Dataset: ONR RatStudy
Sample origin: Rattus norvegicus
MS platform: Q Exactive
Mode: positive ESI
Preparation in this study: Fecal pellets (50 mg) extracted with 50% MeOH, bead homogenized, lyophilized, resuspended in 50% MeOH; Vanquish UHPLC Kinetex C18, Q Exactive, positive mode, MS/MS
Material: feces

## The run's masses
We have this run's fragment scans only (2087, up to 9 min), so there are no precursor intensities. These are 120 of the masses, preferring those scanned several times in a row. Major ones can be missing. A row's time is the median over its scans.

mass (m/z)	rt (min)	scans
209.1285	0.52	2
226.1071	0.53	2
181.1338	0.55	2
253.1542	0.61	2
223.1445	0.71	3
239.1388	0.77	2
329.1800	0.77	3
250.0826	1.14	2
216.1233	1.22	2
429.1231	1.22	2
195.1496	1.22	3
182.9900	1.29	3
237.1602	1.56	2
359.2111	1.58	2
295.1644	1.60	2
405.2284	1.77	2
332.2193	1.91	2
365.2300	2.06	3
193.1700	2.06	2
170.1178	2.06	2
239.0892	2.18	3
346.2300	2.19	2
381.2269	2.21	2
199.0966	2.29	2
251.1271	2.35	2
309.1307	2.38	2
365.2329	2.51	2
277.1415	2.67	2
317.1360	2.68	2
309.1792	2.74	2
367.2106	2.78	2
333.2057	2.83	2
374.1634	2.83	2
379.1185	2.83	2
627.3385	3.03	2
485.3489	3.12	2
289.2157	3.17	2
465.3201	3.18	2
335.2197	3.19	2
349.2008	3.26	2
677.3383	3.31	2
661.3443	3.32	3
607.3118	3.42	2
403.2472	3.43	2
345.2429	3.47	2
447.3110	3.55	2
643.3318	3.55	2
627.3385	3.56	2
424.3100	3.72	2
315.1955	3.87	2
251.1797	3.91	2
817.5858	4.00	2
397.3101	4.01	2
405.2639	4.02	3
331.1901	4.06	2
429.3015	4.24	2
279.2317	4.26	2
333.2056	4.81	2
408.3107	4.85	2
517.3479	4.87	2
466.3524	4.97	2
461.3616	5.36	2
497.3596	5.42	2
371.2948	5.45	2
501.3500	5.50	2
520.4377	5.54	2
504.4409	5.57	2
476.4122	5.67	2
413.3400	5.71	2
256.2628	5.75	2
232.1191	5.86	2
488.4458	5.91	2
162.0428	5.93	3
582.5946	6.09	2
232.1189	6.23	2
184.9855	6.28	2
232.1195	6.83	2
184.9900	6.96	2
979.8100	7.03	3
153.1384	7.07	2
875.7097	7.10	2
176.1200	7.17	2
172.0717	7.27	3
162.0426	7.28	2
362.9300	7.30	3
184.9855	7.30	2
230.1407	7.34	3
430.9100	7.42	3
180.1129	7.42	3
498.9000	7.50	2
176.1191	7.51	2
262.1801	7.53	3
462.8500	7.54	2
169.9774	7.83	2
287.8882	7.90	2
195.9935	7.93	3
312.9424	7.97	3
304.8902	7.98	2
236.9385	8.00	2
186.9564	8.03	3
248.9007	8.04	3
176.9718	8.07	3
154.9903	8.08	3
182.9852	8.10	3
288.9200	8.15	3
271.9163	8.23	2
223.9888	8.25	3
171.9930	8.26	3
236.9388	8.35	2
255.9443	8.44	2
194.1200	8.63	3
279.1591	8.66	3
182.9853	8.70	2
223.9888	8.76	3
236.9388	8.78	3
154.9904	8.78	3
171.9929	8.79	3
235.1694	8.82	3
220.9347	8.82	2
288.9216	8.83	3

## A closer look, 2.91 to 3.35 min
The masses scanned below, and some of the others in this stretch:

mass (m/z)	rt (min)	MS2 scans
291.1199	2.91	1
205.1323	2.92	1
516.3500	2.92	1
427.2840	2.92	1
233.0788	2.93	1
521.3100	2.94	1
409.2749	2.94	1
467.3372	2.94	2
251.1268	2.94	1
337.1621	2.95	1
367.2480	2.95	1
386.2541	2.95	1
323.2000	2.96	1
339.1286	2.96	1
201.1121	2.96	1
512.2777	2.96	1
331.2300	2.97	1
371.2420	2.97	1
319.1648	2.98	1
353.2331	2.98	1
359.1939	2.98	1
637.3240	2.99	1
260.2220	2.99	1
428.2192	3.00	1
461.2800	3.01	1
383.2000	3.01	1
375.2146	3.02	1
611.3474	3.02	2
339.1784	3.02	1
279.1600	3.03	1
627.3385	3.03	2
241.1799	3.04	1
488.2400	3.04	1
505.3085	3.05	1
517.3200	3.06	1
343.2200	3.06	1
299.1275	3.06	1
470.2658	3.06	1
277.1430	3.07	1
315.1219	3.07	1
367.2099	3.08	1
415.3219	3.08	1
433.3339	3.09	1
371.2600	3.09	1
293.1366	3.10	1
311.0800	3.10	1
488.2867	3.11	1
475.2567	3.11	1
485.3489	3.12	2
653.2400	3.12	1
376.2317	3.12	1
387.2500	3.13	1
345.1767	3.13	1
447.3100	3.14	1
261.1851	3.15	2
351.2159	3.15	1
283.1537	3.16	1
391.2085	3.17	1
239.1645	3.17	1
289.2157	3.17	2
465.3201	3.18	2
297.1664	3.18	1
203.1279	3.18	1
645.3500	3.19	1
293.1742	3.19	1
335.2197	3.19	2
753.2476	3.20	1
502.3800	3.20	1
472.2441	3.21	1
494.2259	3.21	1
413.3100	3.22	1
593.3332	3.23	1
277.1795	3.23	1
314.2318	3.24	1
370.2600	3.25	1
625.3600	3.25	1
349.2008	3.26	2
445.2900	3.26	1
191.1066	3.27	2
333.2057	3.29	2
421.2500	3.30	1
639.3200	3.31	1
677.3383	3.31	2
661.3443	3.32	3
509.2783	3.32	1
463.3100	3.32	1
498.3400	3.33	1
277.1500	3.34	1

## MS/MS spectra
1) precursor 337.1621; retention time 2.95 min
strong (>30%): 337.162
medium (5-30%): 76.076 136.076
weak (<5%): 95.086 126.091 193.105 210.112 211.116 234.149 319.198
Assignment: The ion is C16H26NaO6+. This scan alone may not settle the call.

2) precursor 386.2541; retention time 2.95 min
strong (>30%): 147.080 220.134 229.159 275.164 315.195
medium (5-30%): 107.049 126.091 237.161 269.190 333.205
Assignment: The ion is C20H36NO6+. This scan alone may not settle the call.
Assigned peaks:
  107.049 C7H7O+
  147.080 C10H11O+
  269.190 C19H25O+
  275.164 C17H23O3+
  315.195 C20H27O3+
  333.205 C20H29O4+ (loss of 2 H2O + NH3)

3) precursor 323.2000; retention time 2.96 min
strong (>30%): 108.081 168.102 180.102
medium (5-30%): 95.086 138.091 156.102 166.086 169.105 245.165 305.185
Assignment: By mass alone: 108.081 C7H10N+, 95.086 C7H11+.

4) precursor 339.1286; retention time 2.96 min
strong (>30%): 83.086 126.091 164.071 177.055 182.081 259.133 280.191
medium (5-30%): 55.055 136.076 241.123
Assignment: By mass alone: 83.086 C6H11+, 55.055 C4H7+.

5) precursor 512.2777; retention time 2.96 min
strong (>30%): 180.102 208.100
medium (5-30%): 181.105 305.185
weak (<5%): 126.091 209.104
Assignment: Tentative composition C25H42N3O6S+.
Assigned peaks:
  180.102 C10H14NO2+
  208.100 C8H18NO3S+
  305.185 C17H25N2O3+

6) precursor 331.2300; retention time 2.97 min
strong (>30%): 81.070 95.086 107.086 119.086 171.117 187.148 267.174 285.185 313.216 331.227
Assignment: By mass alone: 119.086 C9H11+, 107.086 C8H11+, 95.086 C7H11+, 81.070 C6H9+.

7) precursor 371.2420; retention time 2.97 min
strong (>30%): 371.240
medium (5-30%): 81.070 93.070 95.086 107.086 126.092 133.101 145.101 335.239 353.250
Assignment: By mass alone: 145.101 C11H13+, 133.101 C10H13+, 107.086 C8H11+, 95.086 C7H11+, 93.070 C7H9+, 81.070 C6H9+.

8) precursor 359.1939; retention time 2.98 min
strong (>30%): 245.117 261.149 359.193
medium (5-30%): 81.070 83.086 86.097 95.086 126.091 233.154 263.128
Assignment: By mass alone: 95.086 C7H11+, 86.097 C5H12N+, 83.086 C6H11+, 81.070 C6H9+. Often a marker: 86.097 (leucine or isoleucine immonium); isomers are possible.

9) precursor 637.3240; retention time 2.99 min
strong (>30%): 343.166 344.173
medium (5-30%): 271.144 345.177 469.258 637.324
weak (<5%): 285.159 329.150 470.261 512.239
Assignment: C34H45N4O8+; most likely C17H22N2O4 as [2M+H]+. No structure assigned. This ion alone may not settle the call.
Assigned peaks:
  271.144 C16H19N2O2+
  343.166 C19H23N2O4+
  344.173 C19H24N2O4+•
  637.324 C34H45N4O8+ precursor

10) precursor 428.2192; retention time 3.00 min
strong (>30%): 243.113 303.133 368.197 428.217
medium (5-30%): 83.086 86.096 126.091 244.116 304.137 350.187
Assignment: Mass differences fit C2H4O2 to 368.197. By mass alone: 86.096 C5H12N+, 83.086 C6H11+. Often a marker: 86.096 (leucine or isoleucine immonium); isomers are possible.

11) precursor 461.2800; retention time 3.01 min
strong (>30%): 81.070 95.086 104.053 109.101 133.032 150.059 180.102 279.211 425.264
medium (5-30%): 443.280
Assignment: By mass alone: 109.101 C8H13+, 95.086 C7H11+, 81.070 C6H9+.

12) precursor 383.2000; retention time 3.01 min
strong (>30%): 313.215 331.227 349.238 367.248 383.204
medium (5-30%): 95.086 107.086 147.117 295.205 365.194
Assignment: By mass alone: 147.117 C11H15+, 107.086 C8H11+, 95.086 C7H11+.

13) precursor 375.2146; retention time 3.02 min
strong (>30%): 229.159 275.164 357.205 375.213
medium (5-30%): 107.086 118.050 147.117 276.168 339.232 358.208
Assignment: Tentative composition C20H32NaO5+. This scan alone may not settle the call.
Assigned peaks:
  107.086 C8H11+
  147.117 C11H15+
  229.159 C16H21O+
  357.205 C20H30NaO4+ (loss of H2O)
  375.213 C20H32NaO5+ precursor

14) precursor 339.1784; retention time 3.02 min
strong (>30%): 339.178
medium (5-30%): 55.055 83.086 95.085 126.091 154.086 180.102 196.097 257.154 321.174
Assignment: Tentative composition C18H27O6+. This ion alone may not settle the call.
Assigned peaks:
  55.055 C4H7+
  83.086 C6H11+
  95.085 C7H11+
  257.154 C17H21O2+
  339.178 C18H27O6+ precursor

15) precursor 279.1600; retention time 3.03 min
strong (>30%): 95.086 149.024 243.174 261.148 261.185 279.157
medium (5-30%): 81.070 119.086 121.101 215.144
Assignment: C16H23O4+; most likely C16H22O4 as [M+H]+. No structure assigned.
Assigned peaks:
  81.070 C6H9+ (loss of C10H14O4)
  95.086 C7H11+ (loss of C9H12O4)
  119.086 C9H11+ (loss of C7H12O4)
  121.101 C9H13+ (loss of C7H10O4)
  149.024 C8H5O3+ (loss of C8H18O)
  215.144 C15H19O+ (loss of CH2O2 + H2O)
  261.148 C16H21O3+ (loss of H2O)
  279.157 C16H23O4+ precursor
Candidates for C16H22O4 [M+H]+, with the chance of each:
  Dibutyl phthalate, CCCCOC(=O)c1ccccc1C(=O)OCCCC (0.20)
  none of these (0.80)

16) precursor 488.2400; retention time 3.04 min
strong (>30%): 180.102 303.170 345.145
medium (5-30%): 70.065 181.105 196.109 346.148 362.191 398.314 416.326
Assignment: Tentative composition C25H34N3O7+. This scan alone may not settle the call.
Assigned peaks:
  70.065 C4H8N+
  180.102 C10H14NO2+
  196.109 C9H14N3O2+
  303.170 C17H23N2O3+ (loss of C8H11NO4)
  345.145 C18H21N2O5+ (loss of C7H13NO2)
  362.191 C15H28N3O7+ (loss of C10H6)

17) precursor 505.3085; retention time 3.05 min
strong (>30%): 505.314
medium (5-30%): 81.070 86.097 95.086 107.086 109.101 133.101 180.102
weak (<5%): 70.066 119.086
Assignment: Candidate ion formulas, none certain: C28H45N2O4S+ 0.18. By mass alone: 133.101 C10H13+, 119.086 C9H11+, 109.101 C8H13+, 107.086 C8H11+, 95.086 C7H11+, 86.097 C5H12N+, 81.070 C6H9+, 70.066 C4H8N+. Often a marker: 86.097 (leucine or isoleucine immonium); isomers are possible.

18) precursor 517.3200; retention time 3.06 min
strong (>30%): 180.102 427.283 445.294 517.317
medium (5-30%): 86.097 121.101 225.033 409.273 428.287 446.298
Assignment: By mass alone: 121.101 C9H13+, 86.097 C5H12N+. Often a marker: 86.097 (leucine or isoleucine immonium); isomers are possible.

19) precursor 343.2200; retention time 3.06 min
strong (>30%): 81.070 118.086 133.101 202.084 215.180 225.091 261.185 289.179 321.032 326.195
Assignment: By mass alone: 133.101 C10H13+, 118.086 C5H12NO2+, 81.070 C6H9+.

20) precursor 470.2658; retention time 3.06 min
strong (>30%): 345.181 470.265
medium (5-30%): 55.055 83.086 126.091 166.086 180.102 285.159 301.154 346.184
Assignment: By mass alone: 83.086 C6H11+, 55.055 C4H7+.

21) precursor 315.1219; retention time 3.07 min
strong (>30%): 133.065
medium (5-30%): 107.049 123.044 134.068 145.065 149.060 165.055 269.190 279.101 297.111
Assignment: C18H19O5+; most likely C18H18O5 as [M+H]+. No structure assigned. Likely class: Furanoid lignans.
Assigned peaks:
  107.049 C7H7O+
  123.044 C7H7O2+ (loss of C11H12O3)
  133.065 C9H9O+ (loss of C9H10O4)
  145.065 C10H9O+ (loss of C8H10O4)
  149.060 C9H9O2+ (loss of C9H10O3)
  165.055 C9H9O3+ (loss of C9H10O2)
  279.101 C18H15O3+ (loss of 2 H2O)
  297.111 C18H17O4+ (loss of H2O)
Candidates for C18H18O5 [M+H]+, with the chance of each:
  5-Hydroxyenterolactone, O=C1OCC(Cc2cccc(O)c2)C1Cc1cc(O)cc(O)c1 (0.26)
  4'-Hydroxyenterolactone, O=C1OCC(Cc2ccc(O)c(O)c2)C1Cc1cccc(O)c1 (0.10)
  4-Hydroxyenterolactone, O=C1OCC(Cc2cccc(O)c2)C1Cc1ccc(O)c(O)c1 (0.08)
  6'-Hydroxyenterolactone, O=C1OCC(Cc2cc(O)ccc2O)C1Cc1cccc(O)c1 (0.04)
  6-Hydroxyenterolactone, O=C1OCC(Cc2cccc(O)c2)C1Cc1cc(O)ccc1O (0.04)
  none of these (0.48)

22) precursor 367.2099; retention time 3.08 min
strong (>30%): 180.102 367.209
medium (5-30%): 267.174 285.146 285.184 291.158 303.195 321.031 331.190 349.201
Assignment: Tentative composition C20H31O6+. This scan alone may not settle the call.
Assigned peaks:
  267.174 C19H23O+
  285.184 C19H25O2+
  291.158 C17H23O4+ (loss of C3H8O2)
  303.195 C19H27O3+ (loss of CH2O2 + H2O)
  331.190 C20H27O4+ (loss of 2 H2O)
  349.201 C20H29O5+ (loss of H2O)
  367.209 C20H31O6+ precursor

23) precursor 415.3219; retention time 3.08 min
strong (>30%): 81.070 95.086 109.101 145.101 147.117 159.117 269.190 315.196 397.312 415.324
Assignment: Tentative composition C27H43O3+. This scan alone may not settle the call.
Assigned peaks:
  81.070 C6H9+
  95.086 C7H11+
  109.101 C8H13+
  145.101 C11H13+
  147.117 C11H15+
  159.117 C12H15+
  269.190 C19H25O+ (loss of C8H18O2)
  315.196 C20H27O3+ (loss of C7H16)
  397.312 C27H41O2+ (loss of H2O)
  415.324 C27H43O3+ precursor

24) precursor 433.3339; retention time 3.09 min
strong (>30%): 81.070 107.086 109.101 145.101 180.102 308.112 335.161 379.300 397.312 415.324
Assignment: Mass differences fit H2O to 415.324, 2 H2O to 397.312. By mass alone: 145.101 C11H13+, 109.101 C8H13+, 107.086 C8H11+, 81.070 C6H9+.

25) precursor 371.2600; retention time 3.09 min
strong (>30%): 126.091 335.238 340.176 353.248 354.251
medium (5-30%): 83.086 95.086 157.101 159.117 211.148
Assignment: Mass differences fit H2O to 353.248, 2 H2O to 335.238. By mass alone: 159.117 C12H15+, 157.101 C12H13+, 95.086 C7H11+, 83.086 C6H11+.

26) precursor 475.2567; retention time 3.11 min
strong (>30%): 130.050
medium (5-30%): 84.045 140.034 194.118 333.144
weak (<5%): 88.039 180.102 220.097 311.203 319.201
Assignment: Candidate ion formulas, none certain: C24H35N4O6+ 0.23. By mass alone: 140.034 C6H6NO3+, 130.050 C5H8NO3+, 84.045 C4H6NO+. Often a marker: 84.045 (glutamate or glutamine fragment); isomers are possible.

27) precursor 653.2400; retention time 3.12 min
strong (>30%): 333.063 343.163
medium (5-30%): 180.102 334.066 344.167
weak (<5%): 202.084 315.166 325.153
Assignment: Candidate ion formulas, none certain: C26H41N2O17+ 0.15.

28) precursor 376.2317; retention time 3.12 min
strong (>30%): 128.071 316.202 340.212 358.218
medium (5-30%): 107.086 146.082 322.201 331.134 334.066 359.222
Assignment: Mass differences fit 2 H2O to 340.212, 3 H2O to 322.201. By mass alone: 146.082 C6H12NO3+, 107.086 C8H11+.

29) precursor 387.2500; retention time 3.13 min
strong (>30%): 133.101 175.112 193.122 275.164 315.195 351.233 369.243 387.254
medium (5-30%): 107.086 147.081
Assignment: By mass alone: 133.101 C10H13+, 107.086 C8H11+.

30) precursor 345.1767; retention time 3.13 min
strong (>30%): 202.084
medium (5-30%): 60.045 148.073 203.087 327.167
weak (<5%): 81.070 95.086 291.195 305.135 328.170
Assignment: Candidate ion formulas, none certain: C14H25N4O6+ 0.35. Mass differences fit H2O to 327.167. By mass alone: 60.045 C2H6NO+.

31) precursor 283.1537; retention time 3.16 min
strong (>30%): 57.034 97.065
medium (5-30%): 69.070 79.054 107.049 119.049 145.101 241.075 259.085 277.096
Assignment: C15H23O5+; most likely C15H22O5 as [M+H]+. No structure assigned.
Assigned peaks:
  57.034 C3H5O+
  69.070 C5H9+
  79.054 C6H7+
  97.065 C6H9O+ (loss of C9H14O4)
  107.049 C7H7O+ (loss of C8H16O4)
  119.049 C8H7O+ (loss of C7H16O4)
  145.101 C11H13+ (loss of C4H10O5)

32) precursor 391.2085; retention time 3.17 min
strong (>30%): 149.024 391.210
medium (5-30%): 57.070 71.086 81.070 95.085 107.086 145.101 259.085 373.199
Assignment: Tentative composition C20H32NaO6+.
Assigned peaks:
  57.070 C4H9+
  71.086 C5H11+
  81.070 C6H9+
  95.085 C7H11+
  107.086 C8H11+
  145.101 C11H13+
  149.024 C8H5O3+
  373.199 C20H30NaO5+ (loss of H2O)
  391.210 C20H32NaO6+ precursor

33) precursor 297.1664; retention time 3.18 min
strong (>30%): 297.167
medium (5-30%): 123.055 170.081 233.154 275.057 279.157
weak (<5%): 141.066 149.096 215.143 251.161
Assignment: Tentative composition C14H26NaO5+. This scan alone may not settle the call.

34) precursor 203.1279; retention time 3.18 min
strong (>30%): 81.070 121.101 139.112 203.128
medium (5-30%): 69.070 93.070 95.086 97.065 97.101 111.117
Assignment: Putatively Sebacic acid (C10H18O4, [M+H]+): OC(=O)CCCCCCCCC(=O)O In shorthand, FA 10:1;O2.
Assigned peaks:
  69.070 C5H9+ (loss of C5H10O4)
  81.070 C6H9+ (loss of C4H10O4)
  93.070 C7H9+
  95.086 C7H11+ (loss of C3H8O4)
  97.065 C6H9O+ (loss of C4H10O3)
  97.101 C7H13+ (loss of C3H6O4)
  111.117 C8H15+ (loss of C2H4O4)
  121.101 C9H13+
  139.112 C9H15O+ (loss of CH2O2 + H2O)
  203.128 C10H19O4+ precursor

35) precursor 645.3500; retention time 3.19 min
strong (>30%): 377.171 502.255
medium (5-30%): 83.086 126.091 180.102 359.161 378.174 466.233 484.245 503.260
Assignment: C33H49N4O9+; most likely C33H48N4O9 as [M+H]+. No structure assigned.
Assigned peaks:
  83.086 C6H11+
  126.091 C7H12NO+
  180.102 C10H14NO2+
  359.161 C19H23N2O5+
  377.171 C19H25N2O6+
  466.233 C26H32N3O5+ (loss of C7H17NO4)
  484.245 C26H34N3O6+ (loss of C7H15NO3)
  502.255 C26H36N3O7+ (loss of C7H13NO2)

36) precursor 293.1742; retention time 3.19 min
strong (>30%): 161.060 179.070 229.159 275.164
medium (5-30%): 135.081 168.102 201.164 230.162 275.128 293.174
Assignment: Tentative composition C17H25O4+.
Assigned peaks:
  135.081 C9H11O+ (loss of C8H14O3)
  161.060 C10H9O2+ (loss of C7H16O2)
  179.070 C10H11O3+ (loss of C7H14O)
  201.164 C15H21+ (loss of C2H4O4)
  229.159 C16H21O+ (loss of CH2O2 + H2O)
  275.164 C17H23O3+ (loss of H2O)
  293.174 C17H25O4+ precursor

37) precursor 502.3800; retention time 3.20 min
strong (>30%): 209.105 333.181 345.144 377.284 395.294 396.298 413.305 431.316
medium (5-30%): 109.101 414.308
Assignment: By mass alone: 109.101 C8H13+.

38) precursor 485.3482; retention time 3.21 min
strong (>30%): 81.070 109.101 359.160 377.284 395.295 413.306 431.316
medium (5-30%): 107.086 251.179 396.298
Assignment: Tentative composition C27H49O7+.
Assigned peaks:
  81.070 C6H9+
  107.086 C8H11+
  109.101 C8H13+
  251.179 C19H23+
  395.295 C27H39O2+
  413.306 C27H41O3+
  431.316 C27H43O4+ (loss of 3 H2O)

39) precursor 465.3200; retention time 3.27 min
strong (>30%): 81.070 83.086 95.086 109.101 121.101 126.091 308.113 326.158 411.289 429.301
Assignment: Mass differences fit 2 H2O to 429.301, 3 H2O to 411.289. By mass alone: 121.101 C9H13+, 109.101 C8H13+, 95.086 C7H11+, 83.086 C6H11+, 81.070 C6H9+.

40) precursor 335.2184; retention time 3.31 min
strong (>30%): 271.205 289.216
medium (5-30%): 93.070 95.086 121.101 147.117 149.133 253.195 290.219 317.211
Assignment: By mass alone: 149.133 C11H17+, 121.101 C9H13+, 95.086 C7H11+, 93.070 C7H9+.

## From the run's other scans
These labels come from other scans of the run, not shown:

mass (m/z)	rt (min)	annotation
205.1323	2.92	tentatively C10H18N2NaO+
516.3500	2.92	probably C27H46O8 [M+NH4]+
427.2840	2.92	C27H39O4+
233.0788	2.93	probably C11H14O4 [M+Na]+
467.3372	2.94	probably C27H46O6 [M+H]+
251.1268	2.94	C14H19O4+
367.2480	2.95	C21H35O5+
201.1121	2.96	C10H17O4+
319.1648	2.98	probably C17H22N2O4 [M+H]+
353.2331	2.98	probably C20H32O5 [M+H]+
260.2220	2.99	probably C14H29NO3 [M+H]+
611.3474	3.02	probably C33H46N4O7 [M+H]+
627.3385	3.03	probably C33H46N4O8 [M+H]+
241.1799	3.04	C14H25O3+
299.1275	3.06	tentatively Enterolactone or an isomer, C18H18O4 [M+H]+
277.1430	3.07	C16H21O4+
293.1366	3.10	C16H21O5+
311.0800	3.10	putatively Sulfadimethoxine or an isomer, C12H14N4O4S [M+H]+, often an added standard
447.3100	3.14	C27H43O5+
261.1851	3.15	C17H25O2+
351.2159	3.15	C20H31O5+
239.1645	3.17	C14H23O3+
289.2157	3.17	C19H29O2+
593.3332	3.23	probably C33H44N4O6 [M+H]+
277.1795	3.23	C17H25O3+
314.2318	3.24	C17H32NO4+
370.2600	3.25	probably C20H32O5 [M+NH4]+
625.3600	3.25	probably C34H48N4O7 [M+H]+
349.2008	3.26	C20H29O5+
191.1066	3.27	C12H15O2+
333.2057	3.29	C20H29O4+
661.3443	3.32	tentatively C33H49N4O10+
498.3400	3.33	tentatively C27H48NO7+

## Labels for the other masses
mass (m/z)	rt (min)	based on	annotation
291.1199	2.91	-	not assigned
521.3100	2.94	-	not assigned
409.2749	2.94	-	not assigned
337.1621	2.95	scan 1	probably C16H26NaO6+
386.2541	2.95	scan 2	probably C20H36NO6+
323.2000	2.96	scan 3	not assigned
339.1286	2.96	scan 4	not assigned
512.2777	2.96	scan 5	tentatively C25H42N3O6S+
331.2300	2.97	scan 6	not assigned
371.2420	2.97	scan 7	not assigned
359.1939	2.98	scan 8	not assigned
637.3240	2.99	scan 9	probably C17H22N2O4 [2M+H]+
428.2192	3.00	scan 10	not assigned
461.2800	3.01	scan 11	not assigned
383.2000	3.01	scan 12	not assigned
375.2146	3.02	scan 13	tentatively C20H32NaO5+
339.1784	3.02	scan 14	tentatively C18H27O6+
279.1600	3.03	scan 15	probably C16H22O4 [M+H]+
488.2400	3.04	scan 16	tentatively C25H34N3O7+
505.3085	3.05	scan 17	not assigned
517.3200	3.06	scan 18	not assigned
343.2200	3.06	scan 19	not assigned
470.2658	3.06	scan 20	not assigned
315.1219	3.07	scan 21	probably C18H18O5 [M+H]+
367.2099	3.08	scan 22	tentatively C20H31O6+
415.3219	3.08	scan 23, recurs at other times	tentatively C27H43O3+ (perhaps background, or a peak's tail)
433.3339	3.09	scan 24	not assigned
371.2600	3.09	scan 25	not assigned
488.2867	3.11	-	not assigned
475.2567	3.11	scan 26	not assigned
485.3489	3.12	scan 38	tentatively C27H49O7+
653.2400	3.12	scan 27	not assigned
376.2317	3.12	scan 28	not assigned
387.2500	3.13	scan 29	not assigned
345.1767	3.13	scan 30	not assigned
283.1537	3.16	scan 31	probably C15H22O5 [M+H]+
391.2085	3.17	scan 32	tentatively C20H32NaO6+
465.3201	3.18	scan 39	not assigned
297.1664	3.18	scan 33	tentatively C14H26NaO5+
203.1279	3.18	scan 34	putatively Sebacic acid, C10H18O4 [M+H]+
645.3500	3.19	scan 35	probably C33H48N4O9 [M+H]+
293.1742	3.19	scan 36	tentatively C17H25O4+
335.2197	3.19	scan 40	not assigned
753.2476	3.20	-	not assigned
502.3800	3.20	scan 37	not assigned
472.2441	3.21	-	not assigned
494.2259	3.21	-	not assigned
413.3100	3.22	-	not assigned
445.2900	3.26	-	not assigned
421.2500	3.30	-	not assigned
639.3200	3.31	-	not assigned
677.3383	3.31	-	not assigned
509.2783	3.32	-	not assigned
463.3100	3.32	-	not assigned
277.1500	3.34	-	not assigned